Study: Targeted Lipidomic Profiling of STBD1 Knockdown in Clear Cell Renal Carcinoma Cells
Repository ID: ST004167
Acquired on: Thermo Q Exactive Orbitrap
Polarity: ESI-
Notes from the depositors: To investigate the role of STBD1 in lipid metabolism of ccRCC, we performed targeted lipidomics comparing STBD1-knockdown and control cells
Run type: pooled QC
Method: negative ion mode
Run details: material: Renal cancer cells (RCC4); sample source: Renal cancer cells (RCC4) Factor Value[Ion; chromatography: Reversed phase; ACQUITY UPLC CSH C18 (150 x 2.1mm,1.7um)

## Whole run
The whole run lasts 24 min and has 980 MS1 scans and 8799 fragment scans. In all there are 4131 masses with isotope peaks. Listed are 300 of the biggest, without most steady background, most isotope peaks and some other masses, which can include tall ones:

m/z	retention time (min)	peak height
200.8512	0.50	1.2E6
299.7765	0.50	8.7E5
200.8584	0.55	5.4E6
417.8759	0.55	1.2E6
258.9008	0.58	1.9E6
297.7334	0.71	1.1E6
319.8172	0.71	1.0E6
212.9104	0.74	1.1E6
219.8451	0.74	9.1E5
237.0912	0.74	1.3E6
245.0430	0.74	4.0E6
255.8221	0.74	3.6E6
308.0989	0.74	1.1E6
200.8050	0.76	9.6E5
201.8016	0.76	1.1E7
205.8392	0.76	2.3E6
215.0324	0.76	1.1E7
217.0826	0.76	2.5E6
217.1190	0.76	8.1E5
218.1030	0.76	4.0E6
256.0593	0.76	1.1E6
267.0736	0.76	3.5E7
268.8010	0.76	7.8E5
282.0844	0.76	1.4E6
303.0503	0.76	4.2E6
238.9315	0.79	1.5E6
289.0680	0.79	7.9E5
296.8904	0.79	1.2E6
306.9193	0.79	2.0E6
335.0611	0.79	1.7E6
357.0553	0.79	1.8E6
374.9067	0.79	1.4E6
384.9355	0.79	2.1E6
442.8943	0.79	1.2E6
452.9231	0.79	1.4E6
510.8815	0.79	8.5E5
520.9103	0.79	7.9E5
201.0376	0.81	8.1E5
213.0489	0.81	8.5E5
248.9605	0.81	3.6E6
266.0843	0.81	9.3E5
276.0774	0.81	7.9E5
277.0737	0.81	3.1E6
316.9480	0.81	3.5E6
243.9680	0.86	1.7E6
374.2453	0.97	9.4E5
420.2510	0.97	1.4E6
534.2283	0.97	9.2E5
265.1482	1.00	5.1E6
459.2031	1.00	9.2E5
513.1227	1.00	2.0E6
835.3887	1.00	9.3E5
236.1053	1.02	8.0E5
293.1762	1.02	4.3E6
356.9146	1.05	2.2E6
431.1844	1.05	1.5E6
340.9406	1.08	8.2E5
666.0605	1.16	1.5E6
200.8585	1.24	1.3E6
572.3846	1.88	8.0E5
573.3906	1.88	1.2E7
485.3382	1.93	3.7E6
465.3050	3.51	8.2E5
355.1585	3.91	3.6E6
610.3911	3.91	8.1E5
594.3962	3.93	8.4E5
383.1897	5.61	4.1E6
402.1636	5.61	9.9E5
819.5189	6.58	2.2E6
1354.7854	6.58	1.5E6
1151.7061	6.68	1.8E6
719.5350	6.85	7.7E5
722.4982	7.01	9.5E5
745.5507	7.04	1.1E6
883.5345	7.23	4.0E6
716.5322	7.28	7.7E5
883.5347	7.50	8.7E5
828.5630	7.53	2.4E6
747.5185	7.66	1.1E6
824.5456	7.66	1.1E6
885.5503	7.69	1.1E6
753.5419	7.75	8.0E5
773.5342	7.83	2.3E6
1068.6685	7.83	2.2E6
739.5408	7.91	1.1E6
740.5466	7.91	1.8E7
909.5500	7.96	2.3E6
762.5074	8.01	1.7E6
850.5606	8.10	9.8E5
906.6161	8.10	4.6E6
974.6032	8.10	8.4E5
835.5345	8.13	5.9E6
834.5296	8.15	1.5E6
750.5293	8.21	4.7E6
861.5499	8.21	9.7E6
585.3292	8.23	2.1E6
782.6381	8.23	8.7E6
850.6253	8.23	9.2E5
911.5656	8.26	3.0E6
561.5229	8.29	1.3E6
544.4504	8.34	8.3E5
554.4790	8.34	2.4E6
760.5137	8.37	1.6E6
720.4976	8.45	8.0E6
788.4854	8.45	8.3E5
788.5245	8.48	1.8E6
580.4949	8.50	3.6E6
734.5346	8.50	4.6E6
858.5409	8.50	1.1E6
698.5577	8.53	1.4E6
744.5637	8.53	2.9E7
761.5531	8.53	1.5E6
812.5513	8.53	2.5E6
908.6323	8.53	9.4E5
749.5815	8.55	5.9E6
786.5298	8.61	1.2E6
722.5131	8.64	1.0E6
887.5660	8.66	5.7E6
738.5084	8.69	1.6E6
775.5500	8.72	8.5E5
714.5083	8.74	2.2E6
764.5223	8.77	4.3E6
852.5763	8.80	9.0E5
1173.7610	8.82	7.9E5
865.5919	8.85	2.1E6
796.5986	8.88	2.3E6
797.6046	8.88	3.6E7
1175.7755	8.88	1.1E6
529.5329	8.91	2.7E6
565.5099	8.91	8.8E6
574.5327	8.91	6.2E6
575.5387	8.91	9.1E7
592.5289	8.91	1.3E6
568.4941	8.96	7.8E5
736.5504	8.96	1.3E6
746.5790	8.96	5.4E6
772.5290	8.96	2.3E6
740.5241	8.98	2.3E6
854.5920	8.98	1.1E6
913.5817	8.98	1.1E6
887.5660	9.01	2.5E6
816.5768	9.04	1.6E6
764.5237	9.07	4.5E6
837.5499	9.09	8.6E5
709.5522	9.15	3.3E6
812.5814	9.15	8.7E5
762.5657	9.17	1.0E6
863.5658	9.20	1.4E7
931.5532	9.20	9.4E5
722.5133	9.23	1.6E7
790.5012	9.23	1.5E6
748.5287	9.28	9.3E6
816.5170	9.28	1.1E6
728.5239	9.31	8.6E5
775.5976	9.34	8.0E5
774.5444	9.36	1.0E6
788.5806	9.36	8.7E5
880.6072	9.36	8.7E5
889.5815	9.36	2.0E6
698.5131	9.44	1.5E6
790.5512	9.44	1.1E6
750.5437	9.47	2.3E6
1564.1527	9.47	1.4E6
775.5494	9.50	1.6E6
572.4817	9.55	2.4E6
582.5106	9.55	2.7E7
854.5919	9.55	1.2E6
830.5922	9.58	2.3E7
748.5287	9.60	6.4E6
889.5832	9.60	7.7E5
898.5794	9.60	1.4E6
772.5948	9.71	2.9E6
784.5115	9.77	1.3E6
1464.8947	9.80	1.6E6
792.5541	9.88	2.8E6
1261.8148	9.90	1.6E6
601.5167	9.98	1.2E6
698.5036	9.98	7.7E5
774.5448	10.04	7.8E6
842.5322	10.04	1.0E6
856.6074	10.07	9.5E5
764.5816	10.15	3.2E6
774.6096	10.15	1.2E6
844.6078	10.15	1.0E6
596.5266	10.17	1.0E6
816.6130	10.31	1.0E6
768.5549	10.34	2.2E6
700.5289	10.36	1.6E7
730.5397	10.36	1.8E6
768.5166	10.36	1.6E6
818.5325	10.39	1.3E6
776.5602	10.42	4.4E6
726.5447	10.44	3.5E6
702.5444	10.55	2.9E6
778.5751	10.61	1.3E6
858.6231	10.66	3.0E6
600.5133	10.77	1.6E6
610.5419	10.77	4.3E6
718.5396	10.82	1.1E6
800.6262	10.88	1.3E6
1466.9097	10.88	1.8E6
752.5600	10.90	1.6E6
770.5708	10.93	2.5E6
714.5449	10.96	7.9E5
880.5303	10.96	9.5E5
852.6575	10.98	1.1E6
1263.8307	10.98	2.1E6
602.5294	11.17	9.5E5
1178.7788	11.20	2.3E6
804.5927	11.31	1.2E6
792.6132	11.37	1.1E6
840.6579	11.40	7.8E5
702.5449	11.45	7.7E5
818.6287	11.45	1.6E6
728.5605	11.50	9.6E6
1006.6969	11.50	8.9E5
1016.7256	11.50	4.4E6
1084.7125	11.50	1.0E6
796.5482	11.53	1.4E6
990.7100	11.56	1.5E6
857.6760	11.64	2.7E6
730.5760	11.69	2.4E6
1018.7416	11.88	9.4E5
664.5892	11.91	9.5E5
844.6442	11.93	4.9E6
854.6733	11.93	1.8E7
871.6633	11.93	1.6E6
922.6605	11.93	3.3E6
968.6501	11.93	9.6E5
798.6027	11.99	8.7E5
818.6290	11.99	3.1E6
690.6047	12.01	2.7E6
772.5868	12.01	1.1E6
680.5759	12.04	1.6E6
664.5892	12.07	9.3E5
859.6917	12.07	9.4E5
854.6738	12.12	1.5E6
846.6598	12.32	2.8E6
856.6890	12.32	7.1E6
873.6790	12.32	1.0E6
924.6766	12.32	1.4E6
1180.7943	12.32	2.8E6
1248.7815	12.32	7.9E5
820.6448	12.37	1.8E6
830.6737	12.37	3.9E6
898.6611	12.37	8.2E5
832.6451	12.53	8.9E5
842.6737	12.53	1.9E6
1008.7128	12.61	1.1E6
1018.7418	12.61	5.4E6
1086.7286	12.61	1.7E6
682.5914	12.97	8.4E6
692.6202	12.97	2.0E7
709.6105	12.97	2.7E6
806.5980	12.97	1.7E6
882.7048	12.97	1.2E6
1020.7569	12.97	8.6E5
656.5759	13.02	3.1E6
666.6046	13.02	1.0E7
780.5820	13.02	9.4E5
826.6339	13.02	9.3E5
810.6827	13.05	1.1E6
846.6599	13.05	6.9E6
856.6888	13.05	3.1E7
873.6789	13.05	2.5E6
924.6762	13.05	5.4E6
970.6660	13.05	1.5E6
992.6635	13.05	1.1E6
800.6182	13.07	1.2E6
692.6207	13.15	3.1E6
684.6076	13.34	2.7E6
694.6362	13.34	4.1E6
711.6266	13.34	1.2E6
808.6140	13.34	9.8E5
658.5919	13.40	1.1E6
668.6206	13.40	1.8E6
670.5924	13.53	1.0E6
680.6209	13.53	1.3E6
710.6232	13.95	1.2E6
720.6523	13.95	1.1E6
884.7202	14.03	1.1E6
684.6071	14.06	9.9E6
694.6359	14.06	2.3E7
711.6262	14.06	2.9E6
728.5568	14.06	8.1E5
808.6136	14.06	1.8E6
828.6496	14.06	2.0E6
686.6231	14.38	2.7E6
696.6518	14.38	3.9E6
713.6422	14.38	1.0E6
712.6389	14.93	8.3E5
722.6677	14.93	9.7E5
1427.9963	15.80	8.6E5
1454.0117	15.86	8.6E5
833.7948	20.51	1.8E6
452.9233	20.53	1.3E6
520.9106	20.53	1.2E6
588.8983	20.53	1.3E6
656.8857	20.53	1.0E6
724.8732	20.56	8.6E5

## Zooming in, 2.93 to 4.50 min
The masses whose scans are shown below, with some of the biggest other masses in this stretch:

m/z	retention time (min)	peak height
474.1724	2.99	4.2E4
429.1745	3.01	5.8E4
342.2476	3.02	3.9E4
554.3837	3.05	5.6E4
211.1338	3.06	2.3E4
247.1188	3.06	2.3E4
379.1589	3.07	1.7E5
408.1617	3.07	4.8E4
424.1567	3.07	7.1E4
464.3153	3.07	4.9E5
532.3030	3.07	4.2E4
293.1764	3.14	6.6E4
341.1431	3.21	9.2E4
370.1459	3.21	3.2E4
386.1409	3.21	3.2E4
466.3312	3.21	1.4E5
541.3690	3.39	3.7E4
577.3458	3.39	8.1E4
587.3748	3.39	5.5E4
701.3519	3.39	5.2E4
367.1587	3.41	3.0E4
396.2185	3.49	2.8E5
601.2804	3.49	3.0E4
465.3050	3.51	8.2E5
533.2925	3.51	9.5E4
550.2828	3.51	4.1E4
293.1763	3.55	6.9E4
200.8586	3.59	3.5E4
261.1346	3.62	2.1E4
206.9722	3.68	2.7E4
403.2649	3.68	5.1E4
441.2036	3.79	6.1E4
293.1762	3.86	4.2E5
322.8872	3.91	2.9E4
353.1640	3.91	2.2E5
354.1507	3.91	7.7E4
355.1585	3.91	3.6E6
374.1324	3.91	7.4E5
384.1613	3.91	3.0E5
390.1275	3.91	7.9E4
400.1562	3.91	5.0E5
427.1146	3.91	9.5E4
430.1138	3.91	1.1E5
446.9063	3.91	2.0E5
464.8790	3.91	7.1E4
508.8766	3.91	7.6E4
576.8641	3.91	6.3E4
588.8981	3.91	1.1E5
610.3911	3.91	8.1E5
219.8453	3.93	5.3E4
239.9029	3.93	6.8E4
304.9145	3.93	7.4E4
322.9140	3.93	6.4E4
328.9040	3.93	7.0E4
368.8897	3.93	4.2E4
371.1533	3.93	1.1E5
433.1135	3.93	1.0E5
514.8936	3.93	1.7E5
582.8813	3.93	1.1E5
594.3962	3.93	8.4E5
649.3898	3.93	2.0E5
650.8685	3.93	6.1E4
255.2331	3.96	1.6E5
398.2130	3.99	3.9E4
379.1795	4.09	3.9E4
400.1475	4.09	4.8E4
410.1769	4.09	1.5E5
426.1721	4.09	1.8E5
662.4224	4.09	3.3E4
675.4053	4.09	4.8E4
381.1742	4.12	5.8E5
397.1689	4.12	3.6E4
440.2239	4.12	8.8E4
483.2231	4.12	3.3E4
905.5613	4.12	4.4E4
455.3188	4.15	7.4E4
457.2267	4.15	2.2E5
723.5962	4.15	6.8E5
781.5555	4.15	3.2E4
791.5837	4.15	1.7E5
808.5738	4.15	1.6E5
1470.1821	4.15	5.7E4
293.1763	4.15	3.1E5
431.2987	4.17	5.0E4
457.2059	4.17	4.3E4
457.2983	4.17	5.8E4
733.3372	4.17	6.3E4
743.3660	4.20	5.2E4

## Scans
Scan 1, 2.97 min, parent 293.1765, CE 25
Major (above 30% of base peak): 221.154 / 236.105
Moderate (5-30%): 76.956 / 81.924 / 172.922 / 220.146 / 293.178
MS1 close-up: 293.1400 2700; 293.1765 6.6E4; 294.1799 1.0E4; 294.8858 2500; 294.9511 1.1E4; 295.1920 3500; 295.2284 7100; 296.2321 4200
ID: Ion C17H25O4-, likely [M-H]- of C17H26O4; structure open. (p = 0.98).
Candidates for C17H26O4 [M-H]-, with the chance of each: 36% CC(C)(C)C1=CC(O)(CCC(=O)O)C=C(C(C)(C)C)C1=O; 4% CCOC(=O)C1=CC(O)(C(C)(C)C)C(=O)C(C(C)(C)C)=C1; 4% (3,5-ditert-butyl-4-hydroxyphenyl) 3-hydroxypropanoate, CC(C)(C)c1cc(OC(=O)CCO)cc(C(C)(C)C)c1O; 56% none of these
Fragment ions: 293.178 = C17H25O4- precursor; 236.105 = C13H16O4-•; 221.154 = C14H21O2- (C3H4O2 lost); 220.146 = C14H20O2-•

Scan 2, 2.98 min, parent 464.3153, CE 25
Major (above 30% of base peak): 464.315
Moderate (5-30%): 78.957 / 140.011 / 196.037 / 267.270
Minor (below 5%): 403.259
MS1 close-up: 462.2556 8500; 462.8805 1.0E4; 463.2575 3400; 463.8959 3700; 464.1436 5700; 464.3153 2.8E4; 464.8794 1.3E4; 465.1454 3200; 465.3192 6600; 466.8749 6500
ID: Ion formula C23H47NO6P-; adduct and structure open. (p = 1.00).
Fragment ions: 464.315 = C23H47NO6P- precursor; 267.270 = C18H35O-; 196.037 = C5H11NO5P-; 140.011 = C2H7NO4P-

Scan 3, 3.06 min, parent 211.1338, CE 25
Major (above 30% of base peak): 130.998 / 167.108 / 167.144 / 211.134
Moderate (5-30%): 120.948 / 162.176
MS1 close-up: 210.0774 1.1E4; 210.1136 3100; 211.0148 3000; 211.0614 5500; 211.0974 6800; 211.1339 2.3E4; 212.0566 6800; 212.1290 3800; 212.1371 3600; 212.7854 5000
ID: Ion C12H19O3-, likely [M-H]- of C12H20O3; structure open. (p = 0.77).
Fragment ions: 211.134 = C12H19O3- precursor; 167.144 = C11H19O- (CO2 lost); 167.108 = C10H15O2- (C2H4O lost)

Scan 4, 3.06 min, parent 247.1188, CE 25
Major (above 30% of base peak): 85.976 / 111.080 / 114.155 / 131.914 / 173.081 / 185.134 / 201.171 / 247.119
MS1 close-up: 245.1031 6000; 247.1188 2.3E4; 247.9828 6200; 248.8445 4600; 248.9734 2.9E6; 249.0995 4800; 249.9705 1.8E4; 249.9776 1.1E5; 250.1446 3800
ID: Ion formula probably C11H19O6-.

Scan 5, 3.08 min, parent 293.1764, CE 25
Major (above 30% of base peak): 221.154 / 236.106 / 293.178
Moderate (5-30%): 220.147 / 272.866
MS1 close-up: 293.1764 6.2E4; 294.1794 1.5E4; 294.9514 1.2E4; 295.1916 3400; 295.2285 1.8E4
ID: Ion C17H25O4-, likely [M-H]- of C17H26O4; structure open. (p = 0.99).
Candidates for C17H26O4 [M-H]-, with the chance of each: 37% CC(C)(C)C1=CC(O)(CCC(=O)O)C=C(C(C)(C)C)C1=O; 4% CCOC(=O)C1=CC(O)(C(C)(C)C)C(=O)C(C(C)(C)C)=C1; 4% (3,5-ditert-butyl-4-hydroxyphenyl) 3-hydroxypropanoate, CC(C)(C)c1cc(OC(=O)CCO)cc(C(C)(C)C)c1O; 55% none of these
Fragment ions: 293.178 = C17H25O4- precursor; 236.106 = C13H16O4-•; 221.154 = C14H21O2- (C3H4O2 lost); 220.147 = C14H20O2-•

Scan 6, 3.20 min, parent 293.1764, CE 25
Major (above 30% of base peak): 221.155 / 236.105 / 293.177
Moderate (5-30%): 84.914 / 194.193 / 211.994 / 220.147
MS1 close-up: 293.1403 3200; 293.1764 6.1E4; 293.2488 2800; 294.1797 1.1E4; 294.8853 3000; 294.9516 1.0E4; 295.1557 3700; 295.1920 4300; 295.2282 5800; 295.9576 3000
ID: Ion C17H25O4-, likely [M-H]- of C17H26O4; structure open. (p = 0.98).
Candidates for C17H26O4 [M-H]-, with the chance of each: 36% CC(C)(C)C1=CC(O)(CCC(=O)O)C=C(C(C)(C)C)C1=O; 4% CCOC(=O)C1=CC(O)(C(C)(C)C)C(=O)C(C(C)(C)C)=C1; 4% (3,5-ditert-butyl-4-hydroxyphenyl) 3-hydroxypropanoate, CC(C)(C)c1cc(OC(=O)CCO)cc(C(C)(C)C)c1O; 56% none of these
Fragment ions: 293.177 = C17H25O4- precursor; 236.105 = C13H16O4-•; 221.155 = C14H21O2- (C3H4O2 lost); 220.147 = C14H20O2-•

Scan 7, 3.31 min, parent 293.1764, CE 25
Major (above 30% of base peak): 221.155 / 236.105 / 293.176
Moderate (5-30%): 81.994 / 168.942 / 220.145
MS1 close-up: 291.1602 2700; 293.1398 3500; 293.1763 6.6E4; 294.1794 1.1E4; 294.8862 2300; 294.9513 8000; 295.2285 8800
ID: Ion C17H25O4-, likely [M-H]- of C17H26O4; structure open. (p = 0.98).
Candidates for C17H26O4 [M-H]-, with the chance of each: 36% CC(C)(C)C1=CC(O)(CCC(=O)O)C=C(C(C)(C)C)C1=O; 4% CCOC(=O)C1=CC(O)(C(C)(C)C)C(=O)C(C(C)(C)C)=C1; 4% (3,5-ditert-butyl-4-hydroxyphenyl) 3-hydroxypropanoate, CC(C)(C)c1cc(OC(=O)CCO)cc(C(C)(C)C)c1O; 56% none of these
Fragment ions: 293.176 = C17H25O4- precursor; 236.105 = C13H16O4-•; 221.155 = C14H21O2- (C3H4O2 lost)

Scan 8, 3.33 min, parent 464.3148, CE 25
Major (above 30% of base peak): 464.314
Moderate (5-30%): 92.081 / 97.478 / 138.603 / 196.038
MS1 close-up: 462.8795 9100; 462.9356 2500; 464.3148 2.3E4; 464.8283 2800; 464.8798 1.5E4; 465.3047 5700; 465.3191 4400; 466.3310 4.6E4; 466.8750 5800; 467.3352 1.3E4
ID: Ion formula probably C23H47NO6P-. A better scan would help confirm this.

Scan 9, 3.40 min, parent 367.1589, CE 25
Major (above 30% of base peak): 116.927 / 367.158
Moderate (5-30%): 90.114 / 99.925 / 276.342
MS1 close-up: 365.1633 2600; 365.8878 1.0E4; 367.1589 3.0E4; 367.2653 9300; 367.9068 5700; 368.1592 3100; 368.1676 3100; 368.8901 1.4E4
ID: Ion formula probably C19H27O5S-.

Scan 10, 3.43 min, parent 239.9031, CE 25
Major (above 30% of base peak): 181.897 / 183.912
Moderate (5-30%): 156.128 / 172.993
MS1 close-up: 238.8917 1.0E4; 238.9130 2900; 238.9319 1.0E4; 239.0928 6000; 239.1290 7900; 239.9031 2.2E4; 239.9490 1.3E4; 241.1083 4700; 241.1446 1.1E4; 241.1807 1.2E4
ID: Likely inorganic or metal-containing ion. (p = 0.65)

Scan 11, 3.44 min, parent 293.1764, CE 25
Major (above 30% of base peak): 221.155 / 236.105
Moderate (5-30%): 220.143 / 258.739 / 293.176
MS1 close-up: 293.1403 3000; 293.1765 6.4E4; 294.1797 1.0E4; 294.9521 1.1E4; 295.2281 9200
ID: Ion C17H25O4-, likely [M-H]- of C17H26O4; structure open. (p = 0.99).
Candidates for C17H26O4 [M-H]-, with the chance of each: 37% CC(C)(C)C1=CC(O)(CCC(=O)O)C=C(C(C)(C)C)C1=O; 4% CCOC(=O)C1=CC(O)(C(C)(C)C)C(=O)C(C(C)(C)C)=C1; 4% (3,5-ditert-butyl-4-hydroxyphenyl) 3-hydroxypropanoate, CC(C)(C)c1cc(OC(=O)CCO)cc(C(C)(C)C)c1O; 55% none of these
Fragment ions: 293.176 = C17H25O4- precursor; 236.105 = C13H16O4-•; 221.155 = C14H21O2- (C3H4O2 lost)

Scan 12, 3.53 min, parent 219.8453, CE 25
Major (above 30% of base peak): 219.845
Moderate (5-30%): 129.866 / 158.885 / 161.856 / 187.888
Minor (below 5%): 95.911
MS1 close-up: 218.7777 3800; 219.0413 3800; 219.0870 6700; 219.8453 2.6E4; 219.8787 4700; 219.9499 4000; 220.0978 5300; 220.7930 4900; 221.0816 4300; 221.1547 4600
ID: Likely inorganic or metal-containing ion. (p = 0.80)

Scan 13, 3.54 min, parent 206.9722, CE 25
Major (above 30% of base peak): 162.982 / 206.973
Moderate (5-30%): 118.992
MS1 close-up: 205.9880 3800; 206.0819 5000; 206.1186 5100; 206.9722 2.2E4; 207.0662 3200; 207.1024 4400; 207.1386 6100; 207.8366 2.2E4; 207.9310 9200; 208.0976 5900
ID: Likely inorganic or metal-containing ion. A better scan would help confirm this. (p = 0.78)

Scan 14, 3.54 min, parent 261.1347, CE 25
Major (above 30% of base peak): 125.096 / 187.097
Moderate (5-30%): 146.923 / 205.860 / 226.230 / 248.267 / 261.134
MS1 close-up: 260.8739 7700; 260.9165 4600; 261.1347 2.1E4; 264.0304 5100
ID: Ion formula probably C12H21O6-.

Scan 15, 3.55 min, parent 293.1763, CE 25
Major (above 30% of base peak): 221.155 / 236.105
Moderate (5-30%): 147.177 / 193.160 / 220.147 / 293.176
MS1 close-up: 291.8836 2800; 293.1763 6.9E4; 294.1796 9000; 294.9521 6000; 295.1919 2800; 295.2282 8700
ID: Ion formula C17H25O4-; adduct and structure open. (p = 1.00).
Fragment ions: 293.176 = C17H25O4- precursor; 236.105 = C13H16O4-•; 221.155 = C14H21O2- (C3H4O2 lost); 220.147 = C14H20O2-•; 193.160 = C13H21O-

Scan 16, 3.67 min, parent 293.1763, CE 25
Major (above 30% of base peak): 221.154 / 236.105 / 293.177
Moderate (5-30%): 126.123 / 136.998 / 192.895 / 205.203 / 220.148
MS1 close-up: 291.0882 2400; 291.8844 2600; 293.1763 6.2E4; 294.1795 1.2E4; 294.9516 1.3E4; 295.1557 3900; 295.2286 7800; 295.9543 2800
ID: Ion C17H25O4-, likely [M-H]- of C17H26O4; structure open. (p = 0.97).
Candidates for C17H26O4 [M-H]-, with the chance of each: 36% CC(C)(C)C1=CC(O)(CCC(=O)O)C=C(C(C)(C)C)C1=O; 4% CCOC(=O)C1=CC(O)(C(C)(C)C)C(=O)C(C(C)(C)C)=C1; 4% (3,5-ditert-butyl-4-hydroxyphenyl) 3-hydroxypropanoate, CC(C)(C)c1cc(OC(=O)CCO)cc(C(C)(C)C)c1O; 56% none of these
Fragment ions: 293.177 = C17H25O4- precursor; 236.105 = C13H16O4-•; 221.154 = C14H21O2- (C3H4O2 lost); 220.148 = C14H20O2-•

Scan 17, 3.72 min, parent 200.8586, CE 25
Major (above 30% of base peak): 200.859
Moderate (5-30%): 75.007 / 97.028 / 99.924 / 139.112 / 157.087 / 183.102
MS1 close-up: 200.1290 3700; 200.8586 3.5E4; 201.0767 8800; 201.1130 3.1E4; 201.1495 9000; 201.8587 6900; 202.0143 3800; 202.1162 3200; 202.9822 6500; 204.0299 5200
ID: Likely inorganic or metal-containing ion. A better scan would help confirm this. (p = 0.78) The spectrum may be mixed.

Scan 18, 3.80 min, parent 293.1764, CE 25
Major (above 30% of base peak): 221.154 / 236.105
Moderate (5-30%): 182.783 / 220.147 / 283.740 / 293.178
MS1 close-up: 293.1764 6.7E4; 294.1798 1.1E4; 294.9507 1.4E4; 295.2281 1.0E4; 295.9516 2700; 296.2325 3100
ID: Ion C17H25O4-, likely [M-H]- of C17H26O4; structure open. (p = 0.98).
Candidates for C17H26O4 [M-H]-, with the chance of each: 37% CC(C)(C)C1=CC(O)(CCC(=O)O)C=C(C(C)(C)C)C1=O; 4% CCOC(=O)C1=CC(O)(C(C)(C)C)C(=O)C(C(C)(C)C)=C1; 4% (3,5-ditert-butyl-4-hydroxyphenyl) 3-hydroxypropanoate, CC(C)(C)c1cc(OC(=O)CCO)cc(C(C)(C)C)c1O; 55% none of these
Fragment ions: 293.178 = C17H25O4- precursor; 236.105 = C13H16O4-•; 221.154 = C14H21O2- (C3H4O2 lost); 220.147 = C14H20O2-•

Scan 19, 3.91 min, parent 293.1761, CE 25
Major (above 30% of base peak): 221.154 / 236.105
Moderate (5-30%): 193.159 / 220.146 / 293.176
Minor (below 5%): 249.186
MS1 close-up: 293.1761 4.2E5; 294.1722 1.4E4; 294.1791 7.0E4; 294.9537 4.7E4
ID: Ion formula C17H25O4-; adduct and structure open. (p = 1.00).
Fragment ions: 293.176 = C17H25O4- precursor; 249.186 = C16H25O2- (CO2 lost); 236.105 = C13H16O4-•; 221.154 = C14H21O2- (C3H4O2 lost); 220.146 = C14H20O2-•; 193.159 = C13H21O-

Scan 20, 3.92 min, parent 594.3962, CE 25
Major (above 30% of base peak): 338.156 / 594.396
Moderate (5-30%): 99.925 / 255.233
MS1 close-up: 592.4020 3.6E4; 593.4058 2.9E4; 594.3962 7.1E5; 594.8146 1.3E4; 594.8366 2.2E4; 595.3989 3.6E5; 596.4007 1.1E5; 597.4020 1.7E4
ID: Tentative formulas, best first: C40H52NO3-, score 0.63. Top candidate: [M-H]- of C40H53NO3. If C40H52NO3-: assigned ions: 338.156 C24H20NO-, 255.233 C16H31O2-.

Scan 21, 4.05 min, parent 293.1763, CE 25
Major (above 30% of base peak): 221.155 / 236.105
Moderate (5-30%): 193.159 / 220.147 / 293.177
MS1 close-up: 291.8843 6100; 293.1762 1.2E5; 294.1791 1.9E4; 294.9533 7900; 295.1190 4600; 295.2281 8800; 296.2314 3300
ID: Ion C17H25O4-, likely [M-H]- of C17H26O4; structure open. (p = 0.99).
Candidates for C17H26O4 [M-H]-, with the chance of each: 37% CC(C)(C)C1=CC(O)(CCC(=O)O)C=C(C(C)(C)C)C1=O; 4% CCOC(=O)C1=CC(O)(C(C)(C)C)C(=O)C(C(C)(C)C)=C1; 4% (3,5-ditert-butyl-4-hydroxyphenyl) 3-hydroxypropanoate, CC(C)(C)c1cc(OC(=O)CCO)cc(C(C)(C)C)c1O; 55% none of these
Fragment ions: 293.177 = C17H25O4- precursor; 236.105 = C13H16O4-•; 221.155 = C14H21O2- (C3H4O2 lost); 220.147 = C14H20O2-•; 193.159 = C13H21O-

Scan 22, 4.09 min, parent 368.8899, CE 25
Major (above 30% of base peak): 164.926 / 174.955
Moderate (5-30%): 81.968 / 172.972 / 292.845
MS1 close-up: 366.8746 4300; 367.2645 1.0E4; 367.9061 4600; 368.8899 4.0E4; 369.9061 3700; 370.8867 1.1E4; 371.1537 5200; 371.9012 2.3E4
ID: Likely inorganic or metal-containing ion. (p = 0.65)

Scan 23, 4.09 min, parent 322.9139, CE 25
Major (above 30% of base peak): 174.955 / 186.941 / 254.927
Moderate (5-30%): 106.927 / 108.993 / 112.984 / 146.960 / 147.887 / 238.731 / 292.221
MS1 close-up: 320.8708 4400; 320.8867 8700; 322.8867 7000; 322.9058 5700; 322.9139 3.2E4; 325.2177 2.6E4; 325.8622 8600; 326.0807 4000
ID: Reads as salt cluster ion (C2H6O7F3Na2K2-). (p = 0.97)

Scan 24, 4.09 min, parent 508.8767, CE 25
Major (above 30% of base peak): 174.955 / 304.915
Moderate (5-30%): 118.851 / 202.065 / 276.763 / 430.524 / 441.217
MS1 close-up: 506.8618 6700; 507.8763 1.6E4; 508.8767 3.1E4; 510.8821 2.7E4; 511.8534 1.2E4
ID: Likely inorganic or metal-containing ion. (p = 0.65)

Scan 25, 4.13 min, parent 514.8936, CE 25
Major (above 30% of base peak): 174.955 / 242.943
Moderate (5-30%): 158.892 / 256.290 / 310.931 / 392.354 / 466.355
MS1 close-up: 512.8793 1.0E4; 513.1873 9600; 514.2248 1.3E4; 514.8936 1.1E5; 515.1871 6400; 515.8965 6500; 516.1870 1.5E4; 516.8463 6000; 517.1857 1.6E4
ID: Likely inorganic or metal-containing ion. (p = 0.80)

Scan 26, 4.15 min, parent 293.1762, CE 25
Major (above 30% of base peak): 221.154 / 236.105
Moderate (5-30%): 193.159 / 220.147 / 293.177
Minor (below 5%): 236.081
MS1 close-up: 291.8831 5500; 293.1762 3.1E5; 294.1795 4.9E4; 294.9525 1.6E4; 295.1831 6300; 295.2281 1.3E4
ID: Ion C17H25O4-, likely [M-H]- of C17H26O4; structure open. (p = 0.98).
Candidates for C17H26O4 [M-H]-, with the chance of each: 37% CC(C)(C)C1=CC(O)(CCC(=O)O)C=C(C(C)(C)C)C1=O; 4% CCOC(=O)C1=CC(O)(C(C)(C)C)C(=O)C(C(C)(C)C)=C1; 4% (3,5-ditert-butyl-4-hydroxyphenyl) 3-hydroxypropanoate, CC(C)(C)c1cc(OC(=O)CCO)cc(C(C)(C)C)c1O; 55% none of these
Fragment ions: 293.177 = C17H25O4- precursor; 236.105 = C13H16O4-•; 221.154 = C14H21O2- (C3H4O2 lost); 220.147 = C14H20O2-•; 193.159 = C13H21O-

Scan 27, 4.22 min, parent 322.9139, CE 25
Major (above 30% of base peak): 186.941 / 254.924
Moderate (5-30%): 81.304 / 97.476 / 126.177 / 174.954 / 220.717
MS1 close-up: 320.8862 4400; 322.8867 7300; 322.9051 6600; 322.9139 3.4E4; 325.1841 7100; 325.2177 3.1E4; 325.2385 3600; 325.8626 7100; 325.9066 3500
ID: Reads as salt cluster ion (C2H6O7F3Na2K2-). (p = 0.97)

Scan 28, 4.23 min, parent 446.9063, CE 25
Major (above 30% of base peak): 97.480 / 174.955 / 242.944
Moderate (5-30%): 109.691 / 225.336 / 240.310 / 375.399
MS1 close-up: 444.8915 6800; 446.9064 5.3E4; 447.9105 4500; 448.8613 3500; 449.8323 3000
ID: Likely inorganic or metal-containing ion. A better scan would help confirm this. (p = 0.78)

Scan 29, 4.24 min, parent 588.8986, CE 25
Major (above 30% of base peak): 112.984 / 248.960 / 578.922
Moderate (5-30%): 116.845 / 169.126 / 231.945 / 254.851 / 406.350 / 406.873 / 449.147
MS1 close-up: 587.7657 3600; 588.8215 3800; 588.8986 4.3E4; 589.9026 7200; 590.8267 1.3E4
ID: Likely inorganic or metal-containing ion. (p = 0.65)

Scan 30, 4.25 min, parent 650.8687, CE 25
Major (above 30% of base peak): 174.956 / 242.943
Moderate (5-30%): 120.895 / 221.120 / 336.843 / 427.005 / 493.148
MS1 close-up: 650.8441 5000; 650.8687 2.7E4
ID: Likely inorganic or metal-containing ion. (p = 0.65)

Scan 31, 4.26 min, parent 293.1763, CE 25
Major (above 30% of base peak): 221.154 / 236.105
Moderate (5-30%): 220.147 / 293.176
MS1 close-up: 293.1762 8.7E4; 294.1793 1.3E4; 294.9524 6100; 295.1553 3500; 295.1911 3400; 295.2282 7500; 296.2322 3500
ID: Ion C17H25O4-, likely [M-H]- of C17H26O4; structure open. (p = 0.99).
Candidates for C17H26O4 [M-H]-, with the chance of each: 37% CC(C)(C)C1=CC(O)(CCC(=O)O)C=C(C(C)(C)C)C1=O; 4% CCOC(=O)C1=CC(O)(C(C)(C)C)C(=O)C(C(C)(C)C)=C1; 4% (3,5-ditert-butyl-4-hydroxyphenyl) 3-hydroxypropanoate, CC(C)(C)c1cc(OC(=O)CCO)cc(C(C)(C)C)c1O; 55% none of these
Fragment ions: 293.176 = C17H25O4- precursor; 236.105 = C13H16O4-•; 221.154 = C14H21O2- (C3H4O2 lost); 220.147 = C14H20O2-•

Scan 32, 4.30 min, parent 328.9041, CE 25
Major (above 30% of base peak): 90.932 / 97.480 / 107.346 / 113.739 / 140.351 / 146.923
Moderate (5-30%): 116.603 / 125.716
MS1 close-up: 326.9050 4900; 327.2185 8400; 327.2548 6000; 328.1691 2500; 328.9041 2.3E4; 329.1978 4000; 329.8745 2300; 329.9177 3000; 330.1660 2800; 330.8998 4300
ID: Likely inorganic or metal-containing ion. A better scan would help confirm this. (p = 0.78)

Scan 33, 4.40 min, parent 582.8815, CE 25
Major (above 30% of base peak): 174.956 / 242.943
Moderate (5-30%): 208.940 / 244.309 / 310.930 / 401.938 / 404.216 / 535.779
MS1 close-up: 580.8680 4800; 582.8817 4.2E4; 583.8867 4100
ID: Likely inorganic or metal-containing ion. (p = 0.65)

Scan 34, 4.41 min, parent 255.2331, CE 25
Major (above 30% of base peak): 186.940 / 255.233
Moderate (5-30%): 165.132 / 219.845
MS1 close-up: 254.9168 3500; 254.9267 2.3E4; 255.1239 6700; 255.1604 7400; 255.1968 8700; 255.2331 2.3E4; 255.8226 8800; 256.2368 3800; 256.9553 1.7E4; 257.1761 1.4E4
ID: Ion formula probably C16H31O2-. The spectrum may be mixed.

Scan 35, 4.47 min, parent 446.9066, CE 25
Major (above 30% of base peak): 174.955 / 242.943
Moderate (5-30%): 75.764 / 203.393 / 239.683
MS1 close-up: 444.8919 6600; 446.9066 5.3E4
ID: Likely inorganic or metal-containing ion. A better scan would help confirm this. (p = 0.78)

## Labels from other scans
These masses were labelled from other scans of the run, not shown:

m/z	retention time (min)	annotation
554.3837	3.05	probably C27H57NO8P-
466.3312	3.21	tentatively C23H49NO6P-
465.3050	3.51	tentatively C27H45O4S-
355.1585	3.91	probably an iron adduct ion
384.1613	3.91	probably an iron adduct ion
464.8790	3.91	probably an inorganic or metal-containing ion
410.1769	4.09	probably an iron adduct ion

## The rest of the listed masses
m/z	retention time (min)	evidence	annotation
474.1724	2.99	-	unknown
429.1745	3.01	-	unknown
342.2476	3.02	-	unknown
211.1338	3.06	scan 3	probably C12H20O3 [M-H]-
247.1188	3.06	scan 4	tentatively C11H19O6-
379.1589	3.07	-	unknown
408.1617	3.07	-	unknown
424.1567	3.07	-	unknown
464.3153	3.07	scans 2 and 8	C23H47NO6P-
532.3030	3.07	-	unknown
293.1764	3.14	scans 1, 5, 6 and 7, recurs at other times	probably C17H26O4 [M-H]- (perhaps background, or a peak's tail)
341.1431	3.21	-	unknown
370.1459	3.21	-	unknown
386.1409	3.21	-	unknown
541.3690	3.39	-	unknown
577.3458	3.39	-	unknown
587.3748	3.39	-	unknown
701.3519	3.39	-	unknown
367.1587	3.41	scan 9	tentatively C19H27O5S-
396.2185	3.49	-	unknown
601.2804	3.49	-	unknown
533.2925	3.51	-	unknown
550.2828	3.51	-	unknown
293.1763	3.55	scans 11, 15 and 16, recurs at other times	probably C17H26O4 [M-H]- (perhaps background, or a peak's tail)
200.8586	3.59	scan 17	probably an inorganic or metal-containing ion
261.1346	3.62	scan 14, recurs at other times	tentatively C12H21O6- (perhaps background, or a peak's tail)
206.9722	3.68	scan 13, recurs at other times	probably an inorganic or metal-containing ion (perhaps background, or a peak's tail)
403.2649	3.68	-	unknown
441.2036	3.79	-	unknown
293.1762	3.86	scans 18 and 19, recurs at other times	probably C17H26O4 [M-H]- (perhaps background, or a peak's tail)
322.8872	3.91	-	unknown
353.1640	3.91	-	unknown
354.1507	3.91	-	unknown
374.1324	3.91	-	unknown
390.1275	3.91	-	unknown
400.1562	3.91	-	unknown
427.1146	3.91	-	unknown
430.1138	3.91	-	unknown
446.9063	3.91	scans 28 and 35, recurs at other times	probably an inorganic or metal-containing ion (perhaps background, or a peak's tail)
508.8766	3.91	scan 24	probably an inorganic or metal-containing ion
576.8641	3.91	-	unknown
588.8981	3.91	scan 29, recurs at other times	probably an inorganic or metal-containing ion (perhaps background, or a peak's tail)
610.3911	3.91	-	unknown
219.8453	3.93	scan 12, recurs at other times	probably an inorganic or metal-containing ion (perhaps background, or a peak's tail)
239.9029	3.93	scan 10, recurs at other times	probably an inorganic or metal-containing ion (perhaps background, or a peak's tail)
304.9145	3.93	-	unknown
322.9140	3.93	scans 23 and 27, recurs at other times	probably a salt cluster ion (perhaps background, or a peak's tail)
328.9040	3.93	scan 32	probably an inorganic or metal-containing ion
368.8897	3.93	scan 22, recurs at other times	probably an inorganic or metal-containing ion (perhaps background, or a peak's tail)
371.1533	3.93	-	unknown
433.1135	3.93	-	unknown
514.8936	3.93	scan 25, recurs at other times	probably an inorganic or metal-containing ion (perhaps background, or a peak's tail)
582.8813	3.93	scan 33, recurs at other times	probably an inorganic or metal-containing ion (perhaps background, or a peak's tail)
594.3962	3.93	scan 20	unknown
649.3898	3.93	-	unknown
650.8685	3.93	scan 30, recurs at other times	probably an inorganic or metal-containing ion (perhaps background, or a peak's tail)
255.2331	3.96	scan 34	tentatively C16H31O2- (the spectrum may be mixed)
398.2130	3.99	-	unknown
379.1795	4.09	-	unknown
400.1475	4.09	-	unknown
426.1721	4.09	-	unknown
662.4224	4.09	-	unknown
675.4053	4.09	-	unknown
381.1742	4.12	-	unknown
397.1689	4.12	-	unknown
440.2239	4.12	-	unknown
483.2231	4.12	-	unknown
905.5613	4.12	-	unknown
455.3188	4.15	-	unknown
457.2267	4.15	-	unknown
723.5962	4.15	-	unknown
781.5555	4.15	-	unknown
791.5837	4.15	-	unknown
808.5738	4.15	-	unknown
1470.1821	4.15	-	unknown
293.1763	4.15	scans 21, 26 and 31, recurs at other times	probably C17H26O4 [M-H]- (perhaps background, or a peak's tail)
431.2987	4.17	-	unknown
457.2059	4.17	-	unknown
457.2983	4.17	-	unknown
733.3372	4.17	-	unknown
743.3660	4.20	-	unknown